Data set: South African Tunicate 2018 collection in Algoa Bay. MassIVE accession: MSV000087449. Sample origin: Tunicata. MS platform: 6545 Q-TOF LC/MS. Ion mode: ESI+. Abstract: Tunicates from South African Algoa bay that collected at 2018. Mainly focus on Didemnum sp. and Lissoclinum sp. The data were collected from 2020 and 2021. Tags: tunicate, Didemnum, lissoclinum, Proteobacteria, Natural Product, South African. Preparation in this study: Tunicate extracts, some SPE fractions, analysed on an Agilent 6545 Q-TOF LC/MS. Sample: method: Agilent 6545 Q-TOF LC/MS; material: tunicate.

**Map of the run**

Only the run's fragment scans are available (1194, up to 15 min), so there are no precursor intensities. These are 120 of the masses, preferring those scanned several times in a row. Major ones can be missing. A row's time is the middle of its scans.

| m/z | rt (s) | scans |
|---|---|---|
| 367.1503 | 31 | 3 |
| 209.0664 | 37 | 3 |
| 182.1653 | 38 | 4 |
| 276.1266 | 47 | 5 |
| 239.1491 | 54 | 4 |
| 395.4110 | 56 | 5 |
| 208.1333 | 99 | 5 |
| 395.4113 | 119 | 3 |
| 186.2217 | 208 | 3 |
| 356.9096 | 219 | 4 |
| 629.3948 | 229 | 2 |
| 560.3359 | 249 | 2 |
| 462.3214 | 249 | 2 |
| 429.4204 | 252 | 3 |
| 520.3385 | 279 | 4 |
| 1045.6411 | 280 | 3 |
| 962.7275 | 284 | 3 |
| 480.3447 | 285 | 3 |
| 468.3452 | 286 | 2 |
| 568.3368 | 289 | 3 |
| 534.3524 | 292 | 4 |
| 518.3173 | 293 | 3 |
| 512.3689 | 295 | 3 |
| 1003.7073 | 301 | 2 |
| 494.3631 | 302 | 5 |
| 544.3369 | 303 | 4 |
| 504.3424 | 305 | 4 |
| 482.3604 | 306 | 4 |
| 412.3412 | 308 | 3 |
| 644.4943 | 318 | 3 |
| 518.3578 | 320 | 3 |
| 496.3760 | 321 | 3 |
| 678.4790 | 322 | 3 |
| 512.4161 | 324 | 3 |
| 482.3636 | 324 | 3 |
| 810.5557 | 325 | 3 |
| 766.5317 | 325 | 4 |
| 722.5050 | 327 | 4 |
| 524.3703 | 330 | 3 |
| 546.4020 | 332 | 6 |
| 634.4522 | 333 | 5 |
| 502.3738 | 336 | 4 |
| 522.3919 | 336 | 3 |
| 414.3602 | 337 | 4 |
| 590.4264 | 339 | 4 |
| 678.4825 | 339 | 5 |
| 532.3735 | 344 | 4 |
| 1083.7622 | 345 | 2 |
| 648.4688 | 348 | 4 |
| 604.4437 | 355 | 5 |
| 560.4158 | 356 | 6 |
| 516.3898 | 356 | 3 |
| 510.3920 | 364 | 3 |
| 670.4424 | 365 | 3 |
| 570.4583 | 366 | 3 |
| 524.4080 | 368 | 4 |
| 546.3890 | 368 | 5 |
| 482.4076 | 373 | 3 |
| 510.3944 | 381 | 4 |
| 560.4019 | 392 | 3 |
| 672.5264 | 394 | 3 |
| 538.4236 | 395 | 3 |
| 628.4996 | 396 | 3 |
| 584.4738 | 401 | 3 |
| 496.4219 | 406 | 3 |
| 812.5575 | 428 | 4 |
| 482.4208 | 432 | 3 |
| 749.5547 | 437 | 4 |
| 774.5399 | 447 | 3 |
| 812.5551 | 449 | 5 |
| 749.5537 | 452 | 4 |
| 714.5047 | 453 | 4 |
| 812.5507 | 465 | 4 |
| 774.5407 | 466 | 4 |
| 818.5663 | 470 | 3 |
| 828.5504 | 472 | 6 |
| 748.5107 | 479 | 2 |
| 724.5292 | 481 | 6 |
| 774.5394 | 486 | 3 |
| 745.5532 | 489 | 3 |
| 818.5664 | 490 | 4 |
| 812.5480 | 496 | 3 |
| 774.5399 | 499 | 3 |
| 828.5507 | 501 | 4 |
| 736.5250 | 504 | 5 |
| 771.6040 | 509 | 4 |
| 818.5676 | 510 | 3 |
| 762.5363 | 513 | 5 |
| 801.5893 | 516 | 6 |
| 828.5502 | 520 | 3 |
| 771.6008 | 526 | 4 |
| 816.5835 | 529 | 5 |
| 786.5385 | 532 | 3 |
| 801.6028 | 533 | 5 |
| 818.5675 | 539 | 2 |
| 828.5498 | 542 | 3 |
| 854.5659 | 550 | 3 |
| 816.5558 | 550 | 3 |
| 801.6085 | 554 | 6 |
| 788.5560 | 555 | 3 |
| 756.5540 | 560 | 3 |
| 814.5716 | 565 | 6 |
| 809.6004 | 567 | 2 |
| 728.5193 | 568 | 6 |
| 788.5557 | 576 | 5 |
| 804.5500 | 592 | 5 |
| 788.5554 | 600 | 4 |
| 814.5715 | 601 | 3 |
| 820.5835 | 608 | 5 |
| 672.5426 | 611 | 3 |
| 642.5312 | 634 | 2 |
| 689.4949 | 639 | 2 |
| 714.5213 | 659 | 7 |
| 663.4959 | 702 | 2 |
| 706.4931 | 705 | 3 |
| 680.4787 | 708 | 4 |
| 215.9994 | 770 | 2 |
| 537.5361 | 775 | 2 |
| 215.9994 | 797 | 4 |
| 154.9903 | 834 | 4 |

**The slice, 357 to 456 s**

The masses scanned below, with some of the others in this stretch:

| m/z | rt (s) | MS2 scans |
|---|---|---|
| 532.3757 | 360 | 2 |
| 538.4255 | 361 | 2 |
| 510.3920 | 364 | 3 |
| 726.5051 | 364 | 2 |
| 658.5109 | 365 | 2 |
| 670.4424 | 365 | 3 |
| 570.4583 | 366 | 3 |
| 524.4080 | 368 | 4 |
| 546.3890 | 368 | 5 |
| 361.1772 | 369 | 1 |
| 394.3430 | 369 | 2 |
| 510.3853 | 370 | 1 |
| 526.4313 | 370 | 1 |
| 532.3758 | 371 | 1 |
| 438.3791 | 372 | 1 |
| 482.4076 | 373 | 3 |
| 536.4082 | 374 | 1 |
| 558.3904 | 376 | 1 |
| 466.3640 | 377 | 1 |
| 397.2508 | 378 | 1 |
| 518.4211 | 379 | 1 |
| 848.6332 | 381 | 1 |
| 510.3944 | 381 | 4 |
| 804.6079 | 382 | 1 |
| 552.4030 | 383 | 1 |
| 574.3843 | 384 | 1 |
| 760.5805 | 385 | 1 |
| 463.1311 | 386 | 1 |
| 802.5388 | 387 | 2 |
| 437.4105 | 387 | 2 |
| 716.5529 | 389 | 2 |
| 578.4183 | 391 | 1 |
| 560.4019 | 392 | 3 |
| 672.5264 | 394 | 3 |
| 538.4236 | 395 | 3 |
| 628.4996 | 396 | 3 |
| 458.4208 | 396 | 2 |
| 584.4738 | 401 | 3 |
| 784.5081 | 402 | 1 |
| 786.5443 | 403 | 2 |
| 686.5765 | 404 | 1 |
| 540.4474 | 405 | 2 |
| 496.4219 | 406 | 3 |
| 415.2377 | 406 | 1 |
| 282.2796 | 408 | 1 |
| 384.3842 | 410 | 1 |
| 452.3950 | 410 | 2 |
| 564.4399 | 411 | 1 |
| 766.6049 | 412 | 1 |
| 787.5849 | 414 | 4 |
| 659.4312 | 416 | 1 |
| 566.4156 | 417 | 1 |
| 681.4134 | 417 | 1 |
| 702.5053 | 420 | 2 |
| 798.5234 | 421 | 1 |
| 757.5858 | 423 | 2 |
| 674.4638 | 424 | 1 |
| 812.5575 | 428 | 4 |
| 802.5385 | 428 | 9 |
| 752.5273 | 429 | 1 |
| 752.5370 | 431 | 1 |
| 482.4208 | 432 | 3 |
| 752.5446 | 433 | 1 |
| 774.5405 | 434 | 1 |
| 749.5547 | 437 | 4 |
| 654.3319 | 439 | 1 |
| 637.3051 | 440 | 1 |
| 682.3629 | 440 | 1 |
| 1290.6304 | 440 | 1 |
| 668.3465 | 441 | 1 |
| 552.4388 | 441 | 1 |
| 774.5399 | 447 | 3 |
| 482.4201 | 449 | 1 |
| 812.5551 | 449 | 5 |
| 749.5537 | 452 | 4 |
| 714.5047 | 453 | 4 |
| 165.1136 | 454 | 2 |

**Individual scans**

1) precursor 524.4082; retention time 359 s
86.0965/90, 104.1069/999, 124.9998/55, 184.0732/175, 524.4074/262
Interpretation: Ion formula C27H59NO6P+; adduct and structure open. (p = 1.00). Class: Glycerophospholipids.
Annotated peaks:
86.0965 = C5H12N+
104.1069 = C5H14NO+
124.9998 = C2H6O4P+
524.4074 = C27H59NO6P+ precursor

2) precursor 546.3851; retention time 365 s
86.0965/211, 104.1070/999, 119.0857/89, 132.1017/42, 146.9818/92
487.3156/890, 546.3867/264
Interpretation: [M+Na]+ of C27H58NO6P; a weak lead is Edelfosine, CCCCCCCCCCCCCCCCCCOCC(COP(=O)([O-])OCC[N+](C)(C)C)OC or something close to it. (p = 0.63). Class: Glycerophospholipids.
Annotated peaks:
86.0965 = C5H12N+
104.1070 = C5H14NO+
119.0857 = C9H11+
132.1017 = C6H14NO2+
146.9818 = C2H5NaO4P+
487.3156 = C24H49NaO6P+
546.3867 = C27H58NNaO6P+ precursor

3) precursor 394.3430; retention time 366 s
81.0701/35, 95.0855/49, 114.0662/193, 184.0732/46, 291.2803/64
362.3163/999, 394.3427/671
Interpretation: Neutral losses: CH4O to 362.3163. Candidate ion formulas, none certain: C23H44N3O2+ 0.68. Top candidate: [M+H]+ of C23H43N3O2. Under C23H44N3O2+: assigned ions: 362.3163 C22H40N3O+, 291.2803 C19H35N2+, 114.0662 C4H8N3O+, 95.0855 C7H11+. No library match.

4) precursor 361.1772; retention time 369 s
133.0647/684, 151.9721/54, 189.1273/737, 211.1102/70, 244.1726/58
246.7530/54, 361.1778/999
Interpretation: Ion formula probably C22H26NaO3+. (p = 0.61).
Annotated peaks:
133.0647 = C9H9O+
189.1273 = C13H17O+
211.1102 = C13H16NaO+
361.1778 = C22H26NaO3+ precursor

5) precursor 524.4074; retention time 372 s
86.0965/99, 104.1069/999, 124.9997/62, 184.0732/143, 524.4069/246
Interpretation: Elutes with scan 2, and together they fit one molecule, C27H58NO6P, as [M+Na]+ there and [M+H]+ here. The ion is then C27H59NO6P+.
Annotated peaks:
86.0965 = C5H12N+
104.1069 = C5H14NO+
124.9997 = C2H6O4P+
524.4069 = C27H59NO6P+ precursor

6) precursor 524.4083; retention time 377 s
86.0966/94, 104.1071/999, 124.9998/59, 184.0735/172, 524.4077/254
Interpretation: Comes out with scan 2, and together they fit one molecule, C27H58NO6P, as [M+Na]+ there and [M+H]+ here. That would make the ion C27H59NO6P+.
Annotated peaks:
86.0966 = C5H12N+
104.1071 = C5H14NO+
124.9998 = C2H6O4P+
524.4077 = C27H59NO6P+ precursor

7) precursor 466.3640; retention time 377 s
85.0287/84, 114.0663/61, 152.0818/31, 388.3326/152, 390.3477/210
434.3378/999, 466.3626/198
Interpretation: Neutral losses: CH4O to 434.3378. Candidate ion formulas, none certain: C26H48N3O4+ 0.90. Top candidate: [M+H]+ of C26H47N3O4. Under C26H48N3O4+: fragments: 434.3378 C25H44N3O3+, 390.3477 C24H44N3O+, 388.3326 C24H42N3O+, 114.0663 C4H8N3O+, 85.0287 C4H5O2+. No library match.

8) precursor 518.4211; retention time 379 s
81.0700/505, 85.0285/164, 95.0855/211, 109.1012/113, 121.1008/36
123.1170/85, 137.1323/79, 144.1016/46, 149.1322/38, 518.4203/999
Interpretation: Ion formula C32H56NO4+; adduct and structure open. (p = 0.95).
Annotated peaks:
81.0700 = C6H9+
85.0285 = C4H5O2+
95.0855 = C7H11+
109.1012 = C8H13+
121.1008 = C9H13+
123.1170 = C9H15+
137.1323 = C10H17+
144.1016 = C7H14NO2+
149.1322 = C11H17+
518.4203 = C32H56NO4+ precursor

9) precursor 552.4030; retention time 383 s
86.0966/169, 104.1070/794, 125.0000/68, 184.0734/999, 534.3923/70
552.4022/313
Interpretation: LPC 20:0, C28H58NO7P, [M+H]+; lysophosphatidylcholine by its class-specific fragments.
Annotated peaks:
86.0966 = C5H12N+
104.1070 = C5H14NO+
125.0000 = C2H6O4P+
534.3923 = C28H57NO6P+
552.4022 = C28H59NO7P+ precursor

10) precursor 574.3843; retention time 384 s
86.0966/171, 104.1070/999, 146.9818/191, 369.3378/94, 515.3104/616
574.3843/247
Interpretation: Elutes with scan 9, and together they fit one molecule, C28H58NO7P, as [M+H]+ there and [M+Na]+ here. The ion is then C28H58NNaO7P+.
Annotated peaks:
86.0966 = C5H12N+
104.1070 = C5H14NO+
146.9818 = C2H5NaO4P+
369.3378 = C23H45O3+
515.3104 = C25H49NaO7P+
574.3843 = C28H58NNaO7P+ precursor

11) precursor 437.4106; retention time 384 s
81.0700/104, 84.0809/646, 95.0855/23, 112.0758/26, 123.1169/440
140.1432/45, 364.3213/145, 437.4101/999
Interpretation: C27H53N2O2+; most likely C27H52N2O2 as [M+H]+. No structure assigned. (p = 0.87).
Annotated peaks:
81.0700 = C6H9+
84.0809 = C5H10N+
123.1169 = C9H15+
140.1432 = C9H18N+
364.3213 = C23H42NO2+
437.4101 = C27H53N2O2+ precursor
Candidates for C27H52N2O2 [M+H]+, with the chance of each:
CCCCCCCCCCCCCCCCC(=O)C(=O)NC1CC(C)(C)NC(C)(C)C1 (in silico): 13%
CCCCCCC(O)CC=CCCCCCCCC(=O)NC1CC(C)(C)NC(C)(C)C1 (in silico): 7%
not listed: 80%

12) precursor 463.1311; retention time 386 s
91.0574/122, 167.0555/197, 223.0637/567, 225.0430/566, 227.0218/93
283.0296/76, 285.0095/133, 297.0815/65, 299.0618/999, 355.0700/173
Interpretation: Reads as siloxane background ion. (p = 0.92)

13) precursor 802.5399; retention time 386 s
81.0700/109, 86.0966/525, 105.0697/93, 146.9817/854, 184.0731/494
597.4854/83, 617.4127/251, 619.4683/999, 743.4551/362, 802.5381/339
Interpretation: C44H78NNaO8P+; most likely C44H78NO8P as [M+Na]+. No structure assigned. (p = 0.91). Class: Glycerophospholipids.
Annotated peaks:
81.0700 = C6H9+
86.0966 = C5H12N+
105.0697 = C8H9+
146.9817 = C2H5NaO4P+
617.4127 = C31H63NaO8P+
802.5381 = C44H78NNaO8P+ precursor

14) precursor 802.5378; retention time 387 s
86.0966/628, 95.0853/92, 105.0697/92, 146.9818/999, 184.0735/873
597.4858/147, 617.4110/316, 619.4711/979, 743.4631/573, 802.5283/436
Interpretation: C44H78NNaO8P+; most likely C44H78NO8P as [M+Na]+. No structure assigned. (p = 0.89). Class: Glycerophospholipids.
Annotated peaks:
86.0966 = C5H12N+
95.0853 = C7H11+
105.0697 = C8H9+
146.9818 = C2H5NaO4P+
743.4631 = C41H69NaO8P+
802.5283 = C44H78NNaO8P+ precursor

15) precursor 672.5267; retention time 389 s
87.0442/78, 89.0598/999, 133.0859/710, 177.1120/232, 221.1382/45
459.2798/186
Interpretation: C34H74NO11+; most likely C34H70O11 as [M+NH4]+. No structure assigned. (p = 0.93). Class: Organooxygen compounds.
Annotated peaks:
87.0442 = C4H7O2+
89.0598 = C4H9O2+
133.0859 = C6H13O3+
177.1120 = C8H17O4+
221.1382 = C10H21O5+
459.2798 = C20H43O11+
Candidates for C34H70O11 [M+NH4]+, with the chance of each:
CCCCCCCCCCCCCCOCCOCCOCCOCCOCCOCCOCCOCCOCCOCCO: 28%
CCCCCCCCCCCCC(C)OCCOCCOCCOCCOCCOCCOCCOCCOCCOCCO (in silico): 5%
not listed: 67%

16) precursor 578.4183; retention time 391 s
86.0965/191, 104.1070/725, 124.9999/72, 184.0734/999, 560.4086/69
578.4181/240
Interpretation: Lipid: LPC 22:1 (C30H60NO7P, [M+H]+).
Annotated peaks:
86.0965 = C5H12N+
104.1070 = C5H14NO+
124.9999 = C2H6O4P+
560.4086 = C30H59NO6P+
578.4181 = C30H61NO7P+ precursor

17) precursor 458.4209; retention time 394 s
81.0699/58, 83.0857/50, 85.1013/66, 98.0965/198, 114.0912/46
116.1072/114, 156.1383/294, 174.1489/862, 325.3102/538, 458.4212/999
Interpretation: C27H56NO4+; most likely C27H55NO4 as [M+H]+. No structure assigned. (p = 0.92). Class: Fatty Acyls.
Annotated peaks:
81.0699 = C6H9+
83.0857 = C6H11+
85.1013 = C6H13+
98.0965 = C6H12N+
114.0912 = C6H12NO+
116.1072 = C6H14NO+
156.1383 = C9H18NO+
174.1489 = C9H20NO2+
325.3102 = C21H41O2+
458.4212 = C27H56NO4+ precursor
Candidates for C27H55NO4 [M+H]+, with the chance of each:
CCCCCCCCCCCCCCCCCC(=O)OC(C)CN(CC(C)O)CC(C)O (in silico): 10%
not listed: 90%

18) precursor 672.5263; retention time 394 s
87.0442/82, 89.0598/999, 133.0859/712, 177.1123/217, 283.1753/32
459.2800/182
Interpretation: C34H74NO11+; most likely C34H70O11 as [M+NH4]+. No structure assigned. (p = 0.93). Class: Organooxygen compounds.
Annotated peaks:
87.0442 = C4H7O2+
89.0598 = C4H9O2+
133.0859 = C6H13O3+
177.1123 = C8H17O4+
459.2800 = C20H43O11+
Candidates for C34H70O11 [M+NH4]+, with the chance of each:
CCCCCCCCCCCCCCOCCOCCOCCOCCOCCOCCOCCOCCOCCOCCO: 28%
CCCCCCCCCCCCC(C)OCCOCCOCCOCCOCCOCCOCCOCCOCCOCCO (in silico): 5%
not listed: 67%

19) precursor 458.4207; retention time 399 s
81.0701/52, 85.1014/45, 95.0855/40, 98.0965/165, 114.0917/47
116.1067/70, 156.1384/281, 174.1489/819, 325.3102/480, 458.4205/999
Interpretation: C27H56NO4+; most likely C27H55NO4 as [M+H]+. No structure assigned. (p = 0.93). Class: Fatty Acyls.
Annotated peaks:
81.0701 = C6H9+
85.1014 = C6H13+
95.0855 = C7H11+
98.0965 = C6H12N+
114.0917 = C6H12NO+
116.1067 = C6H14NO+
156.1384 = C9H18NO+
174.1489 = C9H20NO2+
325.3102 = C21H41O2+
458.4205 = C27H56NO4+ precursor
Candidates for C27H55NO4 [M+H]+, with the chance of each:
CCCCCCCCCCCCCCCCCC(=O)OC(C)CN(CC(C)O)CC(C)O (in silico): 10%
not listed: 90%

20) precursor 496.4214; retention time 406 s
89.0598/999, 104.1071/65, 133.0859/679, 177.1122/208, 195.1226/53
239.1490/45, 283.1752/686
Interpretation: C26H58NO7+; most likely C26H54O7 as [M+NH4]+. No structure assigned. (p = 0.92). Class: Organooxygen compounds.
Annotated peaks:
195.1226 = C8H19O5+
239.1490 = C10H23O6+
283.1752 = C12H27O7+

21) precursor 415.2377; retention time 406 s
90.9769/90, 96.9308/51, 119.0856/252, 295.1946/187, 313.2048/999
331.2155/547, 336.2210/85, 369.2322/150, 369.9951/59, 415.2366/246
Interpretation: Neutral losses: CH2O2 to 369.2322. Candidate ion formulas, none certain: C27H31N2O2+ 0.86; C19H35N4O4S+ 0.09. Top candidate: [M+H]+ of C27H30N2O2. Under C27H31N2O2+: fragments: 369.2322 C26H29N2+, 331.2155 C23H27N2+, 119.0856 C9H11+. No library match.

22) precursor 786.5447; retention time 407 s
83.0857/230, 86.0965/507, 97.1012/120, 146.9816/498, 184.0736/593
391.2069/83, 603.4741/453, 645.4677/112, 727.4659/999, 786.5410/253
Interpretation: C44H78NNaO7P+; most likely C44H78NO7P as [M+Na]+. No structure assigned. (p = 0.87). Class: Glycerophospholipids.
Annotated peaks:
83.0857 = C6H11+
86.0965 = C5H12N+
97.1012 = C7H13+
146.9816 = C2H5NaO4P+
727.4659 = C41H69NaO7P+
786.5410 = C44H78NNaO7P+ precursor

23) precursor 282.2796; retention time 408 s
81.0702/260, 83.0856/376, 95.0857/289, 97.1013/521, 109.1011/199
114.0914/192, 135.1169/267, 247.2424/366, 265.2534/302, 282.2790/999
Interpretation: [M+H]+ of FA 18:1 amide, C18H35NO; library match, given at the level the spectrum supports. Class: fatty acid amide.
Annotated peaks:
81.0702 = C6H9+
83.0856 = C6H11+
95.0857 = C7H11+
97.1013 = C7H13+
109.1011 = C8H13+
114.0914 = C6H12NO+
135.1169 = C10H15+
247.2424 = C18H31+
265.2534 = C18H33O+
282.2790 = C18H36NO+ precursor

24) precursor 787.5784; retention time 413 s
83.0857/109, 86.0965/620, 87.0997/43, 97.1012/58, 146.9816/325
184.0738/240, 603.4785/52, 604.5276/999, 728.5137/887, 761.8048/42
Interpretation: Small ions: 97.1012 C7H13+, 86.0965 C5H12N+, 83.0857 C6H11+. No confident formula. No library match.

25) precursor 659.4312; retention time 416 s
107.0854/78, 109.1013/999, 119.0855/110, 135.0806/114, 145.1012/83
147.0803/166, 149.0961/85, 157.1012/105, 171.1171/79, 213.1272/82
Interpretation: Putatively Fucoxanthin (C42H58O6, [M+H]+): CC(=O)OC1CC(C)(C)C(=C=CC(C)=CC=CC(C)=CC=CC=C(C)C=CC=C(C)C(=O)CC23OC2(C)CC(O)CC3(C)C)C(C)(O)C1. (Lipids and lipid-like molecules > Prenol lipids).
Annotated peaks:
107.0854 = C8H11+
109.1013 = C8H13+
119.0855 = C9H11+
135.0806 = C9H11O+
145.1012 = C11H13+
147.0803 = C10H11O+
149.0961 = C10H13O+
157.1012 = C12H13+
171.1171 = C13H15+
213.1272 = C15H17O+

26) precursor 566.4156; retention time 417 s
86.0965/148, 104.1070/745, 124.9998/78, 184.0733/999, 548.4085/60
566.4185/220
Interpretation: lysophosphatidylcholine; LPC 21:0; C29H60NO7P; [M+H]+.
Annotated peaks:
86.0965 = C5H12N+
104.1070 = C5H14NO+
124.9998 = C2H6O4P+
548.4085 = C29H59NO6P+
566.4185 = C29H61NO7P+ precursor

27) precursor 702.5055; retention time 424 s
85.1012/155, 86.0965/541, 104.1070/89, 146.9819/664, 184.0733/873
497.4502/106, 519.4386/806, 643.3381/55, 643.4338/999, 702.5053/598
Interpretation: Tentatively the lipid PC O-28:0;O (C36H74NO8P, [M+Na]+). (p = 0.53).
Annotated peaks:
85.1012 = C6H13+
86.0965 = C5H12N+
104.1070 = C5H14NO+
146.9819 = C2H5NaO4P+
643.4338 = C33H65NaO8P+
702.5053 = C36H74NNaO8P+ precursor

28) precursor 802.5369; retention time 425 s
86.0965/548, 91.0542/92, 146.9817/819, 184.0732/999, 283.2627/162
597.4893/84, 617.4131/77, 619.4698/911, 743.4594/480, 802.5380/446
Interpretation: Ion formula probably C44H78NNaO8P+. (p = 0.86). Class: Glycerophospholipids. A better scan would help confirm this.
Annotated peaks:
86.0965 = C5H12N+
91.0542 = C7H7+
146.9817 = C2H5NaO4P+
283.2627 = C18H35O2+
597.4893 = C39H65O4+
617.4131 = C31H63NaO8P+
743.4594 = C41H69NaO8P+
802.5380 = C44H78NNaO8P+ precursor

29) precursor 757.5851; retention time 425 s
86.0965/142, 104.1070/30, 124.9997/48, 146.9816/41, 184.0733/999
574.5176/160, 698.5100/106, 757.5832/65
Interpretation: Neutral losses: C3H9N to 698.5100. Small ions: 86.0965 C5H12N+. No confident formula. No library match.

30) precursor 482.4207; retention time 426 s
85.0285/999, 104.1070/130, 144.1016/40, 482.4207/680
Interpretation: acylcarnitine; CAR 22:1; C29H55NO4; [M+H]+. The chain is known only by its carbons and double bonds.
Annotated peaks:
85.0285 = C4H5O2+
104.1070 = C5H14NO+
144.1016 = C7H14NO2+
482.4207 = C29H56NO4+ precursor

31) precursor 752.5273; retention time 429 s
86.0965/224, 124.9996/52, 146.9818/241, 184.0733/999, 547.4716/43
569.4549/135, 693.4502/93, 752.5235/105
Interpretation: [M+H]+ of PC 34:5, C42H74NO8P. (p = 0.95).
Annotated peaks:
86.0965 = C5H12N+
124.9996 = C2H6O4P+
547.4716 = C35H63O4+
693.4502 = C39H66O8P+
752.5235 = C42H75NO8P+ precursor

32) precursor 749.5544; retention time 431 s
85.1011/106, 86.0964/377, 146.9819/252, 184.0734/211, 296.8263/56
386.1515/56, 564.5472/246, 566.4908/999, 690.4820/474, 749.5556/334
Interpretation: C41H79N2NaO6P+; most likely C41H79N2O6P as [M+Na]+. No structure assigned. (p = 0.95). Class: Sphingolipids.
Annotated peaks:
85.1011 = C6H13+
86.0964 = C5H12N+
146.9819 = C2H5NaO4P+
690.4820 = C38H70NNaO6P+
749.5556 = C41H79N2NaO6P+ precursor

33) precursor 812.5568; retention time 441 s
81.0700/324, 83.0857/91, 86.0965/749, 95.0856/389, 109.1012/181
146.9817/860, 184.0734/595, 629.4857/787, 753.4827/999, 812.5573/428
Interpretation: Likely the lipid PC O-38:7 (C46H80NO7P, [M+Na]+). (p = 0.84).
Annotated peaks:
81.0700 = C6H9+
83.0857 = C6H11+
86.0965 = C5H12N+
95.0856 = C7H11+
109.1012 = C8H13+
146.9817 = C2H5NaO4P+
753.4827 = C43H71NaO7P+
812.5573 = C46H80NNaO7P+ precursor

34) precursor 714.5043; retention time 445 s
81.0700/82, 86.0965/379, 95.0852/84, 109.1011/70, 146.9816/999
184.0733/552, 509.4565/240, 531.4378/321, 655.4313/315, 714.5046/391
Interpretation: C37H74NNaO8P+; most likely C37H74NO8P as [M+Na]+. No structure assigned. (p = 0.96). Class: Glycerophospholipids.
Annotated peaks:
81.0700 = C6H9+
86.0965 = C5H12N+
95.0852 = C7H11+
109.1011 = C8H13+
146.9816 = C2H5NaO4P+
655.4313 = C34H65NaO8P+
714.5046 = C37H74NNaO8P+ precursor

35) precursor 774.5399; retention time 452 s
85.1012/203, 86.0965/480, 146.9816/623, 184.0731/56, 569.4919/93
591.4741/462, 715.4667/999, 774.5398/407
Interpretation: C43H78NNaO7P+; most likely C43H78NO7P as [M+Na]+. No structure assigned. (p = 0.85). Class: Glycerophospholipids.
Annotated peaks:
85.1012 = C6H13+
86.0965 = C5H12N+
146.9816 = C2H5NaO4P+
715.4667 = C40H69NaO7P+
774.5398 = C43H78NNaO7P+ precursor

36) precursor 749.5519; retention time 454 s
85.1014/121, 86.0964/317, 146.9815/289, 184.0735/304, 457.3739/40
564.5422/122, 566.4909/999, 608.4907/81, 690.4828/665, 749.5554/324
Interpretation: C41H79N2NaO6P+; most likely C41H79N2O6P as [M+Na]+. No structure assigned. (p = 0.96). Class: Sphingolipids.
Annotated peaks:
85.1014 = C6H13+
86.0964 = C5H12N+
146.9815 = C2H5NaO4P+
690.4828 = C38H70NNaO6P+
749.5554 = C41H79N2NaO6P+ precursor

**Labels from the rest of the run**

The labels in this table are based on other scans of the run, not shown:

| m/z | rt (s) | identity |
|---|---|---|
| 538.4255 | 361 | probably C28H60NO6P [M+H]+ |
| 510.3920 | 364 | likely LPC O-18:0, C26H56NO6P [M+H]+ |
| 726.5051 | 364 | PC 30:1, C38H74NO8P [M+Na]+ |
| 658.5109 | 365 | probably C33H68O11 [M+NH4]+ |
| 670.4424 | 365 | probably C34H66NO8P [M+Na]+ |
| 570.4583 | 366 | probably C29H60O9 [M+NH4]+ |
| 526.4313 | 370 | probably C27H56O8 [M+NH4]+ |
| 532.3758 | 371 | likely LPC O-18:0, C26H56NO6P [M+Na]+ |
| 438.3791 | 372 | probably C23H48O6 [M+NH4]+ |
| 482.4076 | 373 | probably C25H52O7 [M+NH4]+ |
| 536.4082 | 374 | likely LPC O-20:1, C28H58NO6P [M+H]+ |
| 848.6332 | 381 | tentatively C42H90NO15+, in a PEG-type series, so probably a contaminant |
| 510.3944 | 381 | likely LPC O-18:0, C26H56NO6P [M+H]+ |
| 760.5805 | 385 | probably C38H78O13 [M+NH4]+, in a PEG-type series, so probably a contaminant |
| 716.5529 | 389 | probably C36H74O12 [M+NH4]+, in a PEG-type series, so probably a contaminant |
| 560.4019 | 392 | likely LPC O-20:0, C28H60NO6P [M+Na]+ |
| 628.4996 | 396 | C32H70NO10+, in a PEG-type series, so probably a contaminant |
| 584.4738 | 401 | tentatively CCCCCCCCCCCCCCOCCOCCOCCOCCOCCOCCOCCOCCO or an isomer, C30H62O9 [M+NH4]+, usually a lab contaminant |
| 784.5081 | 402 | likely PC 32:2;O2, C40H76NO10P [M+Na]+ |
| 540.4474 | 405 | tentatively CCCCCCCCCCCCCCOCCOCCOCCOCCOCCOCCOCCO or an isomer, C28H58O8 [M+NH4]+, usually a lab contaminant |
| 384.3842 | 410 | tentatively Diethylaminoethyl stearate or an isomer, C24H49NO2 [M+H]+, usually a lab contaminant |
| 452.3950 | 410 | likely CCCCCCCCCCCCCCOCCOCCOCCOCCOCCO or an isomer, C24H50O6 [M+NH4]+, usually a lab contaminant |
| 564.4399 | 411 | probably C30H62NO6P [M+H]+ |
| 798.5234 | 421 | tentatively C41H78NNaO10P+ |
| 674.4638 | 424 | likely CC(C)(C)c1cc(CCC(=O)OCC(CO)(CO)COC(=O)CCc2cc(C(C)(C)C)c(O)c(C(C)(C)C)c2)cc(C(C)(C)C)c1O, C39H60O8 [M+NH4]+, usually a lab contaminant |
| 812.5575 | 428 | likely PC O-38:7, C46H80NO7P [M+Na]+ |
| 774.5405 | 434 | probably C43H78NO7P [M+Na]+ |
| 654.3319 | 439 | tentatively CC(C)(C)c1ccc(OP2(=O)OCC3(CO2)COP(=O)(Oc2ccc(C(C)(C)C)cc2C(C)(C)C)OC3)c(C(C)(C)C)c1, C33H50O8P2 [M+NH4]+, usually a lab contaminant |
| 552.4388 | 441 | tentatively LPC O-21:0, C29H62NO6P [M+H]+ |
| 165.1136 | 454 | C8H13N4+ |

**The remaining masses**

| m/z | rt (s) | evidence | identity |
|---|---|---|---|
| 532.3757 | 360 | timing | probably [M+Na]+ of the molecule that gives 510.3920 (likely LPC O-18:0) |
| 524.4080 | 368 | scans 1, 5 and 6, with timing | probably [M+H]+ of the molecule that gives 546.3890 (tentatively Edelfosine or an isomer) |
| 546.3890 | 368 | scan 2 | tentatively Edelfosine or an isomer, C27H58NO6P [M+Na]+ |
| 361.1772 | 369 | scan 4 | tentatively C22H26NaO3+ |
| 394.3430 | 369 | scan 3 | unassigned |
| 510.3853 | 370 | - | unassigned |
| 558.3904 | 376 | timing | probably [M+Na]+ of the molecule that gives 536.4082 (likely LPC O-20:1) |
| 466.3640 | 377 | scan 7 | unassigned |
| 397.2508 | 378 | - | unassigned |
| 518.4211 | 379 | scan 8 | C32H56NO4+ |
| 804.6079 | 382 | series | likely an ethoxylated polymer, one of a series with steps of C2H4O |
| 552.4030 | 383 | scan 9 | LPC 20:0, C28H58NO7P [M+H]+ |
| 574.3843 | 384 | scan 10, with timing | probably [M+Na]+ of the molecule that gives 552.4030 (LPC 20:0) |
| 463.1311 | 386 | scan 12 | probably a siloxane background ion |
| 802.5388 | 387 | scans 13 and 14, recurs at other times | probably C44H78NO8P [M+Na]+ (perhaps background, or a peak's tail) |
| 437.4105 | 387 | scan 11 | probably C27H52N2O2 [M+H]+ |
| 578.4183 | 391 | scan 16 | LPC 22:1, C30H60NO7P [M+H]+ |
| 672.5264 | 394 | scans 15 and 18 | probably C34H70O11 [M+NH4]+, in a PEG-type series, so probably a contaminant |
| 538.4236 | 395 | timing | probably [M+H]+ of the molecule that gives 560.4019 (likely LPC O-20:0) |
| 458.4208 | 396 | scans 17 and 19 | probably C27H55NO4 [M+H]+ |
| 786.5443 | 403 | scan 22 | probably C44H78NO7P [M+Na]+ |
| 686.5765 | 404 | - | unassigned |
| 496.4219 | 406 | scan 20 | probably C26H54O7 [M+NH4]+, in a PEG-type series, so probably a contaminant |
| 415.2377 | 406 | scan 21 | unassigned |
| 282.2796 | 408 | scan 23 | putatively FA 18:1 amide, C18H35NO [M+H]+, usually a lab contaminant |
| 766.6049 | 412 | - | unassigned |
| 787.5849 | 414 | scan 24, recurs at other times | unassigned (perhaps background, or a peak's tail) |
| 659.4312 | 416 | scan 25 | putatively Fucoxanthin, C42H58O6 [M+H]+ |
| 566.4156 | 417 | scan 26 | LPC 21:0, C29H60NO7P [M+H]+ |
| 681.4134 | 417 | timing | probably [M+Na]+ of the molecule that gives 659.4312 (putatively Fucoxanthin) |
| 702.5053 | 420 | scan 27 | tentatively PC O-28:0;O, C36H74NO8P [M+Na]+ |
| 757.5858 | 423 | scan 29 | unassigned |
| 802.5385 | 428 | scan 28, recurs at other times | tentatively C44H78NNaO8P+ (perhaps background, or a peak's tail) |
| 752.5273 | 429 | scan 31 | PC 34:5, C42H74NO8P [M+H]+ |
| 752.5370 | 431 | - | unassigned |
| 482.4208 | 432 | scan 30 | CAR 22:1, C29H55NO4 [M+H]+ |
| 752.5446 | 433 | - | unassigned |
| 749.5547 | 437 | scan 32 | probably C41H79N2O6P [M+Na]+ |
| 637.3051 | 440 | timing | probably [M+H]+ of the molecule that gives 654.3319 (C33H50O8P2), usually a lab contaminant |
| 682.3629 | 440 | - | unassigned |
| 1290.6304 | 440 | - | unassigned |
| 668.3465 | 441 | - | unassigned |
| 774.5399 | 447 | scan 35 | probably C43H78NO7P [M+Na]+ |
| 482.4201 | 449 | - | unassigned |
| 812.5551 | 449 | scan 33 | likely PC O-38:7, C46H80NO7P [M+Na]+ |
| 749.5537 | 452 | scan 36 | probably C41H79N2O6P [M+Na]+ |
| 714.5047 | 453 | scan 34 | probably C37H74NO8P [M+Na]+ |

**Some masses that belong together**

- At 364 s, 2 masses probably come from one molecule, likely LPC O-18:0 (C26H56NO6P): 510.3920 [M+H]+ and 532.3757 [M+Na]+.
- At 368 s, 2 masses probably come from one molecule, tentatively Edelfosine or an isomer (C27H58NO6P): 546.3890 [M+Na]+ and 524.4080 [M+H]+.
- At 374 s, 2 masses probably come from one molecule, likely LPC O-20:1 (C28H58NO6P): 536.4082 [M+H]+ and 558.3904 [M+Na]+.
- At 383 s, 2 masses probably come from one molecule, LPC 20:0 (C28H58NO7P): 552.4030 [M+H]+ and 574.3843 [M+Na]+.
- At 392 s, 2 masses probably come from one molecule, likely LPC O-20:0 (C28H60NO6P): 560.4019 [M+Na]+ and 538.4236 [M+H]+.
- At 416 s, 2 masses probably come from one molecule, putatively Fucoxanthin (C42H58O6): 659.4312 [M+H]+ and 681.4134 [M+Na]+.
- At 439 s, 2 masses probably come from one molecule, tentatively CC(C)(C)c1ccc(OP2(=O)OCC3(CO2)COP(=O)(Oc2ccc(C(C)(C)C)cc2C(C)(C)C)OC3)c(C(C)(C)C)c1 (C33H50O8P2), usually a lab contaminant: 654.3319 [M+NH4]+ and 637.3051 [M+H]+.